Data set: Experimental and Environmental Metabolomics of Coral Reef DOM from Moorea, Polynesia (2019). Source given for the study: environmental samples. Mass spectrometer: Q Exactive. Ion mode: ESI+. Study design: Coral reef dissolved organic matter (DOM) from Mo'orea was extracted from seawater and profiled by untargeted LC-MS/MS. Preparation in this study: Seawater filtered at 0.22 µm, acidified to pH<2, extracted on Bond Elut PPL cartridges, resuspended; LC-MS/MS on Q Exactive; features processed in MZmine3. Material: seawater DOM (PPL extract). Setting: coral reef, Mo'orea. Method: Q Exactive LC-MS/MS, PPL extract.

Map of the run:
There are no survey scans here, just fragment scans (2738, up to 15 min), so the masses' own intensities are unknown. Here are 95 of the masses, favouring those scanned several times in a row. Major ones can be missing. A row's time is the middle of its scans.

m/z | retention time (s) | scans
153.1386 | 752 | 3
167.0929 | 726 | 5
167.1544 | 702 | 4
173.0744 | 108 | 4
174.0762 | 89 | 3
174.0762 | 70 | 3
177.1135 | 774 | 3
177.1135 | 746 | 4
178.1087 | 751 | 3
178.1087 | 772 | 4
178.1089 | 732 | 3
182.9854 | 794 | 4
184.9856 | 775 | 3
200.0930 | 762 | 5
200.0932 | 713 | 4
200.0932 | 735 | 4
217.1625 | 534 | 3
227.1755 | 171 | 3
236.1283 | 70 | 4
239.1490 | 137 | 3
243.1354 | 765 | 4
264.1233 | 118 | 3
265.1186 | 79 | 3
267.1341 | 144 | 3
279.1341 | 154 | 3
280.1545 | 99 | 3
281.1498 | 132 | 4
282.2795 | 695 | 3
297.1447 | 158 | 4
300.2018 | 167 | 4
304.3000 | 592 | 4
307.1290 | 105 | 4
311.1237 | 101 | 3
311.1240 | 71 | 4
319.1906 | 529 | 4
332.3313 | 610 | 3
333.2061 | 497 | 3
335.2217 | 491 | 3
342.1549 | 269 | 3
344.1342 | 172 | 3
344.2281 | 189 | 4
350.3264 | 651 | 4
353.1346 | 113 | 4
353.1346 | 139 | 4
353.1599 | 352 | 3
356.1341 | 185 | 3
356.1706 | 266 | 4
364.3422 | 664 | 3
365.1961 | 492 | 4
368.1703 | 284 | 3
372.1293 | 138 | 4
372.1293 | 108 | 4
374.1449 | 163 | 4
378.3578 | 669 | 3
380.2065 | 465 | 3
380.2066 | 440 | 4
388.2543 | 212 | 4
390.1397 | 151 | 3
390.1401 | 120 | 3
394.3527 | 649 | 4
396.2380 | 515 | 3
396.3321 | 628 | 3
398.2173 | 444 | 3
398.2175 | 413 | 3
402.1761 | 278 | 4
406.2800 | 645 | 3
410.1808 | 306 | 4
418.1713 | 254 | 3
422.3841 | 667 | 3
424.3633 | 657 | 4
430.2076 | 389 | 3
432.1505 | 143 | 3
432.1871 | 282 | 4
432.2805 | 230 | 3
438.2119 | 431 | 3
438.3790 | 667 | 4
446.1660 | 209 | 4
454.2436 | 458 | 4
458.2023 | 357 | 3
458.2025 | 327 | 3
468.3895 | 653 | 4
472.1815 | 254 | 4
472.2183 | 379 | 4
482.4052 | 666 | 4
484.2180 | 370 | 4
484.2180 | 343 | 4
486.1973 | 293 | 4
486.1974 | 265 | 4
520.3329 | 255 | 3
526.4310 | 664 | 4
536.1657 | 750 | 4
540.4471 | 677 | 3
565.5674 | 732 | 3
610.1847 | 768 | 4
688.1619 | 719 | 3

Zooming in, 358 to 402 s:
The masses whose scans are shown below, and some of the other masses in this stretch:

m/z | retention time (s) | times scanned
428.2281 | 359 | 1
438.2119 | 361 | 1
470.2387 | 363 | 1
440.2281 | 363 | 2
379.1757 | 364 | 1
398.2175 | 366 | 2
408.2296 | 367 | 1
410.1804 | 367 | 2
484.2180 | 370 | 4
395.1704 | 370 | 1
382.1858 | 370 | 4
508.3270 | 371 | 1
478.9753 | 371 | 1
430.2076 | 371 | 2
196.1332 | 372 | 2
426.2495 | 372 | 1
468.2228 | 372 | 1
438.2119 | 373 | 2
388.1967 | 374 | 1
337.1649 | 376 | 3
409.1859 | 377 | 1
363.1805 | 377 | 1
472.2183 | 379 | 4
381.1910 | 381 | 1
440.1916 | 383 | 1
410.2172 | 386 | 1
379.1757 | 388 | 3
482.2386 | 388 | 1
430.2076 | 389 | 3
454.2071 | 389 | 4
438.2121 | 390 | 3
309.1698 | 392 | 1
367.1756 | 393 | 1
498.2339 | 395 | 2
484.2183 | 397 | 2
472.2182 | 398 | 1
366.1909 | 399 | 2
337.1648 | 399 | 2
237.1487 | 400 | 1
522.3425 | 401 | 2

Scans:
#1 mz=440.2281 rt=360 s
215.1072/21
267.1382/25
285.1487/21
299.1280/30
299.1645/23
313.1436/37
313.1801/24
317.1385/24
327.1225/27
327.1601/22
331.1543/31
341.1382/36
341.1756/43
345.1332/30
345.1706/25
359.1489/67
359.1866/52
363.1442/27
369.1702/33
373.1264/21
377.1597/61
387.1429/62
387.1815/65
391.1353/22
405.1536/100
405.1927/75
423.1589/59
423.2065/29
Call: C22H34NO8+; most likely C22H30O8 as [M+NH4]+. No structure assigned. Estimated probability 0.94.
Assigned peaks: 387.1815: C22H27O6+ loss of 2 H2O + NH3; 377.1597: C20H25O7+; 369.1702: C22H25O5+; 363.1442: C19H23O7+; 359.1866: C21H27O5+; 359.1489: C20H23O6+; 345.1706: C20H25O5+; 345.1332: C19H21O6+; 341.1756: C21H25O4+; 341.1382: C20H21O5+; 331.1543: C19H23O5+; 327.1601: C20H23O4+; 327.1225: C19H19O5+; 313.1801: C20H25O3+; 313.1436: C19H21O4+; 299.1645: C19H23O3+; 215.1072: C14H15O2+

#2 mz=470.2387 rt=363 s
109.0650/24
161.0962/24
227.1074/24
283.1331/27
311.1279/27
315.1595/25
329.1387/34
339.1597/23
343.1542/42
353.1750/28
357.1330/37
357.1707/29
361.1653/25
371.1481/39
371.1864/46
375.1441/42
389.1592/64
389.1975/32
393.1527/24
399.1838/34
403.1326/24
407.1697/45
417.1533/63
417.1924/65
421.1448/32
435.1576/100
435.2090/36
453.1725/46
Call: C23H36NO9+; most likely C23H32O9 as [M+NH4]+. No structure assigned. Estimated probability 0.92.
Assigned peaks: 417.1924: C23H29O7+ loss of 2 H2O + NH3; 407.1697: C21H27O8+; 389.1592: C21H25O7+; 375.1441: C20H23O7+; 371.1864: C22H27O5+; 371.1481: C21H23O6+; 361.1653: C20H25O6+; 357.1707: C21H25O5+; 357.1330: C20H21O6+; 353.1750: C22H25O4+; 343.1542: C20H23O5+; 339.1597: C21H23O4+; 227.1074: C15H15O2+; 161.0962: C11H13O+; 109.0650: C7H9O+

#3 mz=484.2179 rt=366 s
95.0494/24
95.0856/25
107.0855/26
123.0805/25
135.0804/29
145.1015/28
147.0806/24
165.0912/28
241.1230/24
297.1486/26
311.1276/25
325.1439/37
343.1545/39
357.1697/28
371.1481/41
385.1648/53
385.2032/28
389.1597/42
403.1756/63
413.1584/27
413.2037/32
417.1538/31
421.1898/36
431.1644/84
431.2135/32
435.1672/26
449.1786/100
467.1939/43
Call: The ion is C23H34NO10+. Estimated probability 0.95.
Assigned peaks: 417.1538: C22H25O8+; 413.2037: C20H31NO8+•; 403.1756: C22H27O7+; 389.1597: C21H25O7+; 385.1648: C22H25O6+; 371.1481: C21H23O6+; 357.1697: C21H25O5+; 343.1545: C20H23O5+; 325.1439: C20H21O4+; 241.1230: C16H17O2+; 165.0912: C10H13O2+; 147.0806: C10H11O+; 145.1015: C11H13+; 135.0804: C9H11O+; 123.0805: C8H11O+; 107.0855: C8H11+; 95.0856: C7H11+; 95.0494: C6H7O+

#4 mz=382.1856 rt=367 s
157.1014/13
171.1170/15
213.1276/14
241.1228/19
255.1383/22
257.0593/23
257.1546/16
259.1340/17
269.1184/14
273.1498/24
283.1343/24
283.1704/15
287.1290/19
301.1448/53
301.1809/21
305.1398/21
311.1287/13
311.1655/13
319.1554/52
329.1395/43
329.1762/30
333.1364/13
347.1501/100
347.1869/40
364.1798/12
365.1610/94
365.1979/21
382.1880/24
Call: C19H28NO7+; most likely C19H24O7 as [M+NH4]+. No structure assigned.

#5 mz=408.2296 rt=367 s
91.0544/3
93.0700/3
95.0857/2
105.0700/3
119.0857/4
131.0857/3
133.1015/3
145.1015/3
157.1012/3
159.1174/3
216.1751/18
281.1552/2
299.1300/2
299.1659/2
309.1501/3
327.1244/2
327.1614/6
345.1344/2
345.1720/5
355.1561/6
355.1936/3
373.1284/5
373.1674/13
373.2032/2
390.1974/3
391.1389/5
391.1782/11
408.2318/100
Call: By mass alone: 159.1174 C12H15+, 157.1012 C12H13+, 145.1015 C11H13+, 133.1015 C10H13+, 131.0857 C10H11+, 119.0857 C9H11+, 105.0700 C8H9+, 95.0857 C7H11+, 93.0700 C7H9+, 91.0544 C7H7+. Commonly read as 91.0544 (benzyl or tropylium), though other structures fit.

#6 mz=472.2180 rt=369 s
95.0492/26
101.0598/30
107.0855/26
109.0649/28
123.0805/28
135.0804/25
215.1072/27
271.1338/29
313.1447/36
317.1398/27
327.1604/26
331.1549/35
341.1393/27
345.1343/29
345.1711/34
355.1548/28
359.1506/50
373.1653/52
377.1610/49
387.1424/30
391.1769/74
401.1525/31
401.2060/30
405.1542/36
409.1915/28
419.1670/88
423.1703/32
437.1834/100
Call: The ion is C22H34NO10+. Estimated probability 0.99.
Assigned peaks: 405.1542: C21H25O8+; 401.2060: C19H31NO8+•; 377.1610: C20H25O7+; 373.1653: C21H25O6+; 355.1548: C21H23O5+; 345.1711: C20H25O5+; 345.1343: C19H21O6+; 341.1393: C20H21O5+; 331.1549: C19H23O5+; 327.1604: C20H23O4+; 313.1447: C19H21O4+; 215.1072: C14H15O2+; 135.0804: C9H11O+; 123.0805: C8H11O+; 109.0649: C7H9O+; 107.0855: C8H11+; 101.0598: C5H9O2+; 95.0492: C6H7O+

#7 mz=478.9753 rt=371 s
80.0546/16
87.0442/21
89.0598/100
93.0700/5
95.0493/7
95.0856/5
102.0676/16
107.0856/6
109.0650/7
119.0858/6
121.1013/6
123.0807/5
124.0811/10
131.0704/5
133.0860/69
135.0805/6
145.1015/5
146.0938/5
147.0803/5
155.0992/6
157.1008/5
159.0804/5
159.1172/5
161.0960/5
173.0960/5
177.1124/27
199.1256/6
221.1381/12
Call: By mass alone: 135.0805 C9H11O+, 133.0860 C6H13O3+, 131.0704 C6H11O3+, 123.0807 C8H11O+, 121.1013 C9H13+, 119.0858 C9H11+, 109.0650 C7H9O+, 107.0856 C8H11+, 95.0856 C7H11+, 95.0493 C6H7O+, 93.0700 C7H9+, 89.0598 C4H9O2+, 87.0442 C4H7O2+. Commonly read as 133.0860 (polyethylene glycol unit), 89.0598 (polyethylene glycol unit), though other structures fit.

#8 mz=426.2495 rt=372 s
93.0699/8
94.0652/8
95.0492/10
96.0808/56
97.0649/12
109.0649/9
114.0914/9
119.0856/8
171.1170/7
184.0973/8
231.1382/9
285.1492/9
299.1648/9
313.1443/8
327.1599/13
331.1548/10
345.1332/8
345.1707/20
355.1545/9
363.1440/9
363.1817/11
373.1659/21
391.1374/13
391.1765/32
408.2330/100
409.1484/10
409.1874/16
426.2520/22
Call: Best ion formula, uncertain: C22H36NO7+. A better scan would help confirm this.

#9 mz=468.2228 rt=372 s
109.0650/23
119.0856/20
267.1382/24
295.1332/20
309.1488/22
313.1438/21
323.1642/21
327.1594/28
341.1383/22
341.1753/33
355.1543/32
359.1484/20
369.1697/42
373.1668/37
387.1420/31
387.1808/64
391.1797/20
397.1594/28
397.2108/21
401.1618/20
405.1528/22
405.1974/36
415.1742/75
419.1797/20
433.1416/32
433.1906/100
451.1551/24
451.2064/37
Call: The ion is C23H34NO9+. Estimated probability 0.99.
Assigned peaks: 415.1742: C23H27O7+ loss of 2 H2O + NH3; 397.2108: C20H31NO7+•; 387.1808: C22H27O6+; 369.1697: C22H25O5+; 359.1484: C20H23O6+; 355.1543: C21H23O5+; 341.1753: C21H25O4+; 341.1383: C20H21O5+; 327.1594: C20H23O4+; 323.1642: C21H23O3+; 309.1488: C20H21O3+; 119.0856: C9H11+; 109.0650: C7H9O+

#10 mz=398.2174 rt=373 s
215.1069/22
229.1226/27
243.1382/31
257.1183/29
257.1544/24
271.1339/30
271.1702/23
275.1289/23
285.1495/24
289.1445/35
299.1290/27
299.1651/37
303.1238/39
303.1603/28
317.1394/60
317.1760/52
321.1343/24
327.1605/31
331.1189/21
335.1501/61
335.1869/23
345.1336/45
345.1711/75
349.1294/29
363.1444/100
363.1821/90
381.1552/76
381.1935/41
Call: C20H32NO7+; most likely C20H28O7 as [M+NH4]+. No structure assigned.

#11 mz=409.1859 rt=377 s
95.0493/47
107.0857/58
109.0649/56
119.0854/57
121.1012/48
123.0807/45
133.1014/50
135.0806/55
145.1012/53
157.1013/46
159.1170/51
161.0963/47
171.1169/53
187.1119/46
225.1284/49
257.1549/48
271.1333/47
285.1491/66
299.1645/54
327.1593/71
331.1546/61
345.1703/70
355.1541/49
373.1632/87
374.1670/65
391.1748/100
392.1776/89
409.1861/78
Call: The ion is C21H29O8+. Estimated probability 1.00.
Assigned peaks: 409.1861: C21H29O8+ precursor; 391.1748: C21H27O7+ loss of H2O; 355.1541: C21H23O5+ loss of 3 H2O; 345.1703: C20H25O5+ loss of CH2O2 + H2O; 331.1546: C19H23O5+ loss of C2H6O3; 327.1593: C20H23O4+; 299.1645: C19H23O3+; 285.1491: C18H21O3+; 271.1333: C17H19O3+; 225.1284: C16H17O+; 187.1119: C13H15O+; 171.1169: C13H15+; 161.0963: C11H13O+; 159.1170: C12H15+; 157.1013: C12H13+; 145.1012: C11H13+; 135.0806: C9H11O+; 133.1014: C10H13+; 123.0807: C8H11O+; 121.1012: C9H13+; 119.0854: C9H11+; 109.0649: C7H9O+; 107.0857: C8H11+; 95.0493: C6H7O+

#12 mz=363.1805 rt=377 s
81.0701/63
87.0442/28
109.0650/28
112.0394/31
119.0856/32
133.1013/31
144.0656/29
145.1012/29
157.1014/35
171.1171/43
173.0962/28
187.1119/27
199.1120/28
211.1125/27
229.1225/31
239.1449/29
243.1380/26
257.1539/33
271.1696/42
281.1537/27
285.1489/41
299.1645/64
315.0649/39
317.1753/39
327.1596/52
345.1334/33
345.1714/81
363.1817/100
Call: C20H27O6+; most likely C20H26O6 as [M+H]+. No structure assigned. Estimated probability 0.91.
Assigned peaks: 363.1817: C20H27O6+ precursor; 327.1596: C20H23O4+ loss of 2 H2O; 317.1753: C19H25O4+ loss of CH2O2; 299.1645: C19H23O3+ loss of CH2O2 + H2O; 285.1489: C18H21O3+ loss of C2H6O3; 281.1537: C19H21O2+; 271.1696: C18H23O2+ loss of C2H4O4; 257.1539: C17H21O2+; 243.1380: C16H19O2+; 229.1225: C15H17O2+; 211.1125: C15H15O+; 199.1120: C14H15O+; 187.1119: C13H15O+; 173.0962: C12H13O+; 171.1171: C13H15+; 157.1014: C12H13+; 145.1012: C11H13+; 133.1013: C10H13+; 119.0856: C9H11+; 109.0650: C7H9O+; 87.0442: C4H7O2+; 81.0701: C6H9+

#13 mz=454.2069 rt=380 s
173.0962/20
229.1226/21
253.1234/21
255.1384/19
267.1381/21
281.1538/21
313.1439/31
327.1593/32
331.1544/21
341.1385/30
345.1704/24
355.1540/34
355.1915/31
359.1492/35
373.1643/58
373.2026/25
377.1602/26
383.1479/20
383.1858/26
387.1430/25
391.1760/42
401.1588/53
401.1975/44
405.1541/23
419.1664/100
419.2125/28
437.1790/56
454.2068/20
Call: C22H32NO9+; most likely C22H28O9 as [M+NH4]+. No structure assigned. Estimated probability 0.98.
Assigned peaks: 454.2068: C22H32NO9+ precursor; 405.1541: C21H25O8+; 401.1588: C22H25O7+ loss of 2 H2O + NH3; 391.1760: C21H27O7+ loss of CH5NO2; 387.1430: C21H23O7+; 377.1602: C20H25O7+ loss of C2H7NO2; 373.1643: C21H25O6+; 359.1492: C20H23O6+; 355.1540: C21H23O5+; 345.1704: C20H25O5+; 341.1385: C20H21O5+; 331.1544: C19H23O5+; 327.1593: C20H23O4+; 313.1439: C19H21O4+; 281.1538: C19H21O2+; 255.1384: C17H19O2+; 229.1226: C15H17O2+; 173.0962: C12H13O+

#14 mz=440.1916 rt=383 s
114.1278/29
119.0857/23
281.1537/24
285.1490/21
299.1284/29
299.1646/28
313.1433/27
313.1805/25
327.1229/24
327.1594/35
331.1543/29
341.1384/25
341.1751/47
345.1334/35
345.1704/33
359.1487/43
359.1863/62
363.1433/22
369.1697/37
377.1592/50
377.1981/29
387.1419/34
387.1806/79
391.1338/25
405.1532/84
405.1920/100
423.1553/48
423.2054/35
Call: The ion is C21H30NO9+. Estimated probability 0.99.
Assigned peaks: 377.1592: C20H25O7+ loss of CH5NO2; 363.1433: C19H23O7+ loss of C2H7NO2; 359.1487: C20H23O6+; 345.1704: C20H25O5+ loss of CH5NO4; 345.1334: C19H21O6+; 341.1384: C20H21O5+; 331.1543: C19H23O5+; 327.1594: C20H23O4+; 327.1229: C19H19O5+; 313.1805: C20H25O3+; 313.1433: C19H21O4+; 299.1646: C19H23O3+; 299.1284: C18H19O4+; 285.1490: C18H21O3+; 281.1537: C19H21O2+; 119.0857: C9H11+

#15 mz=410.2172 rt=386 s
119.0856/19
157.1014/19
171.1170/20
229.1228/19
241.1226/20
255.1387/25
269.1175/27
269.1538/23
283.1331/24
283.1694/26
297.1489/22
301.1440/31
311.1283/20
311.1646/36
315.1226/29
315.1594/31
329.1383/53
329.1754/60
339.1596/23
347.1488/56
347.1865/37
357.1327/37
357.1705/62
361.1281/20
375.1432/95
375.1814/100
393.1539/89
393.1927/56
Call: By mass alone: 171.1170 C13H15+, 157.1014 C12H13+, 119.0856 C9H11+.

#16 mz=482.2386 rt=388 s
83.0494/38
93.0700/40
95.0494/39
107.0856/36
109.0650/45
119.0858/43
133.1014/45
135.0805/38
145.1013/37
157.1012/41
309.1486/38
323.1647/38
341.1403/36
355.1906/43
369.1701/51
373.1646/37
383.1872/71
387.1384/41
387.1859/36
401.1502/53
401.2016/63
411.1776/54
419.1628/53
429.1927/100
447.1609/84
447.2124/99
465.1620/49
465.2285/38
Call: C24H36NO9+; most likely C24H32O9 as [M+NH4]+. No structure assigned. Estimated probability 0.92.
Assigned peaks: 373.1646: C21H25O6+; 369.1701: C22H25O5+; 355.1906: C22H27O4+; 323.1647: C21H23O3+; 157.1012: C12H13+; 145.1013: C11H13+; 135.0805: C9H11O+; 133.1014: C10H13+; 119.0858: C9H11+; 109.0650: C7H9O+; 107.0856: C8H11+; 95.0494: C6H7O+; 93.0700: C7H9+; 83.0494: C5H7O+

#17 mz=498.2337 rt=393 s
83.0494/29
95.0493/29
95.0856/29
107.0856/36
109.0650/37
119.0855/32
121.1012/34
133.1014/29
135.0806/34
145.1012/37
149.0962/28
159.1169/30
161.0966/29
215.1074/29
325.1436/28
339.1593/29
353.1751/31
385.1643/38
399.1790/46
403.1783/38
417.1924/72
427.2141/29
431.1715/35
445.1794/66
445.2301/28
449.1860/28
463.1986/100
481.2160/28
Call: The ion is C24H36NO10+. Estimated probability 1.00.
Assigned peaks: 445.2301: C21H35NO9+•; 431.1715: C23H27O8+; 417.1924: C23H29O7+; 385.1643: C22H25O6+; 353.1751: C22H25O4+; 339.1593: C21H23O4+; 215.1074: C14H15O2+; 161.0966: C11H13O+; 159.1169: C12H15+; 149.0962: C10H13O+; 145.1012: C11H13+; 135.0806: C9H11O+; 133.1014: C10H13+; 121.1012: C9H13+; 119.0855: C9H11+; 109.0650: C7H9O+; 107.0856: C8H11+; 95.0856: C7H11+; 95.0493: C6H7O+; 83.0494: C5H7O+

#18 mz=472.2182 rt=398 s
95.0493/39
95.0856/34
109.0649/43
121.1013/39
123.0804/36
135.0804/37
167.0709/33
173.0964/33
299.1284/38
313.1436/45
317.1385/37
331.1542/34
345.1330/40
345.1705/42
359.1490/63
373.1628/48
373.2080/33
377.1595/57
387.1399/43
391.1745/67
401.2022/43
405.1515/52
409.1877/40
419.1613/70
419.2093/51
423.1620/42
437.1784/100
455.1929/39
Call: C22H34NO10+; most likely C22H30O10 as [M+NH4]+. No structure assigned. Estimated probability 0.94.
Assigned peaks: 455.1929: C22H31O10+ loss of NH3; 391.1745: C21H27O7+; 377.1595: C20H25O7+; 359.1490: C20H23O6+; 345.1705: C20H25O5+; 345.1330: C19H21O6+; 331.1542: C19H23O5+; 313.1436: C19H21O4+; 173.0964: C12H13O+; 167.0709: C9H11O3+; 135.0804: C9H11O+; 123.0804: C8H11O+; 121.1013: C9H13+; 109.0649: C7H9O+; 95.0856: C7H11+; 95.0493: C6H7O+

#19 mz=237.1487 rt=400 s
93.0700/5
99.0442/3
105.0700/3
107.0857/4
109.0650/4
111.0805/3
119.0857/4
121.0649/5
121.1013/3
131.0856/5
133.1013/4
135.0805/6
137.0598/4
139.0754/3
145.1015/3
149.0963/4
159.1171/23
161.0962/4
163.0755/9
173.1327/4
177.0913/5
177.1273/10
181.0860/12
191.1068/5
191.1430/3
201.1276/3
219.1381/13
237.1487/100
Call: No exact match. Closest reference: Damsin, C=C1C(=O)OC2C1CCC(C)C1CCC(=O)C12C ([M+H]+ 249.1485), shifted by -12.0000 (-C). 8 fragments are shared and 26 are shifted. Likely C14H20O3, observed as [M+H]+. The link is tentative.
Assigned peaks: 237.1487: C14H21O3+ precursor; 219.1381: C14H19O2+ loss of H2O; 201.1276: C14H17O+ loss of 2 H2O; 191.1430: C13H19O+ loss of CH2O2; 191.1068: C12H15O2+ loss of C2H6O; 177.1273: C12H17O+ loss of C2H4O2; 177.0913: C11H13O2+ loss of C3H8O; 173.1327: C13H17+ loss of CH2O2 + H2O; 163.0755: C10H11O2+ loss of C4H10O; 161.0962: C11H13O+ loss of C3H8O2; 159.1171: C12H15+ loss of C2H6O3; 149.0963: C10H13O+ loss of C4H8O2; 145.1015: C11H13+ loss of C3H8O3; 135.0805: C9H11O+; 133.1013: C10H13+; 131.0856: C10H11+; 121.1013: C9H13+; 121.0649: C8H9O+; 119.0857: C9H11+; 111.0805: C7H11O+; 109.0650: C7H9O+; 107.0857: C8H11+; 105.0700: C8H9+; 93.0700: C7H9+

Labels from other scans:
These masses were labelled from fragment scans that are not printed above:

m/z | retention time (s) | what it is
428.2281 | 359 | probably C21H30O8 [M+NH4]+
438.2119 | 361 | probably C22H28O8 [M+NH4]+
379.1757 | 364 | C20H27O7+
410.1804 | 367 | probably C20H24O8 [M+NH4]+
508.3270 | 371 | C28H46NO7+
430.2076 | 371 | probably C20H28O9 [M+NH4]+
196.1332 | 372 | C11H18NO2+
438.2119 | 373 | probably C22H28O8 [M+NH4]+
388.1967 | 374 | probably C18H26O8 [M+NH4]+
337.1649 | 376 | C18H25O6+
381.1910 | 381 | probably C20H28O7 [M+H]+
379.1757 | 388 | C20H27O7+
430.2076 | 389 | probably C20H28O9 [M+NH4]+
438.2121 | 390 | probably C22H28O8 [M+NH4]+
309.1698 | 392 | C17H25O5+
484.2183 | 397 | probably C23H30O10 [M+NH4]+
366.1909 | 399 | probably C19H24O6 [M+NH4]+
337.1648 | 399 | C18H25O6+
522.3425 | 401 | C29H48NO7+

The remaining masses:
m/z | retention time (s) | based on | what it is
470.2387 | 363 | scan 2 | probably C23H32O9 [M+NH4]+
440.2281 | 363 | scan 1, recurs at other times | probably C22H30O8 [M+NH4]+ (perhaps background, or a peak's tail)
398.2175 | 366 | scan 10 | probably C20H28O7 [M+NH4]+
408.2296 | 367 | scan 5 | unlabelled
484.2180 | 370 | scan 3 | C23H34NO10+
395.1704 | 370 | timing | probably [M+H-H2O]+ of the molecule that gives 430.2076 (C20H28O9)
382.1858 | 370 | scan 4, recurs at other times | probably C19H24O7 [M+NH4]+ (perhaps background, or a peak's tail)
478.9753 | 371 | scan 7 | unlabelled
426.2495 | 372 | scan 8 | tentatively C22H36NO7+
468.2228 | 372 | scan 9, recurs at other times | C23H34NO9+ (perhaps background, or a peak's tail)
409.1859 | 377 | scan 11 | C21H29O8+
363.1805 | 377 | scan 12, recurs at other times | probably C20H26O6 [M+H]+ (perhaps background, or a peak's tail)
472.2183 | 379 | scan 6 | C22H34NO10+
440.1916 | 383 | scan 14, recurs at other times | C21H30NO9+ (perhaps background, or a peak's tail)
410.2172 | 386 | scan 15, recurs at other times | unlabelled (perhaps background, or a peak's tail)
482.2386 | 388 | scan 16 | probably C24H32O9 [M+NH4]+
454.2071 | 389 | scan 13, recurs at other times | probably C22H28O9 [M+NH4]+ (perhaps background, or a peak's tail)
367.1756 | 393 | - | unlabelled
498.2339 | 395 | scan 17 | C24H36NO10+
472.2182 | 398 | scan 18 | probably C22H30O10 [M+NH4]+
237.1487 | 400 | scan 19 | probably C14H20O3 [M+H]+

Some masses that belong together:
- At 371 s, 2 masses probably come from one molecule, C20H28O9: 430.2076 [M+NH4]+ and 395.1704 [M+H-H2O]+.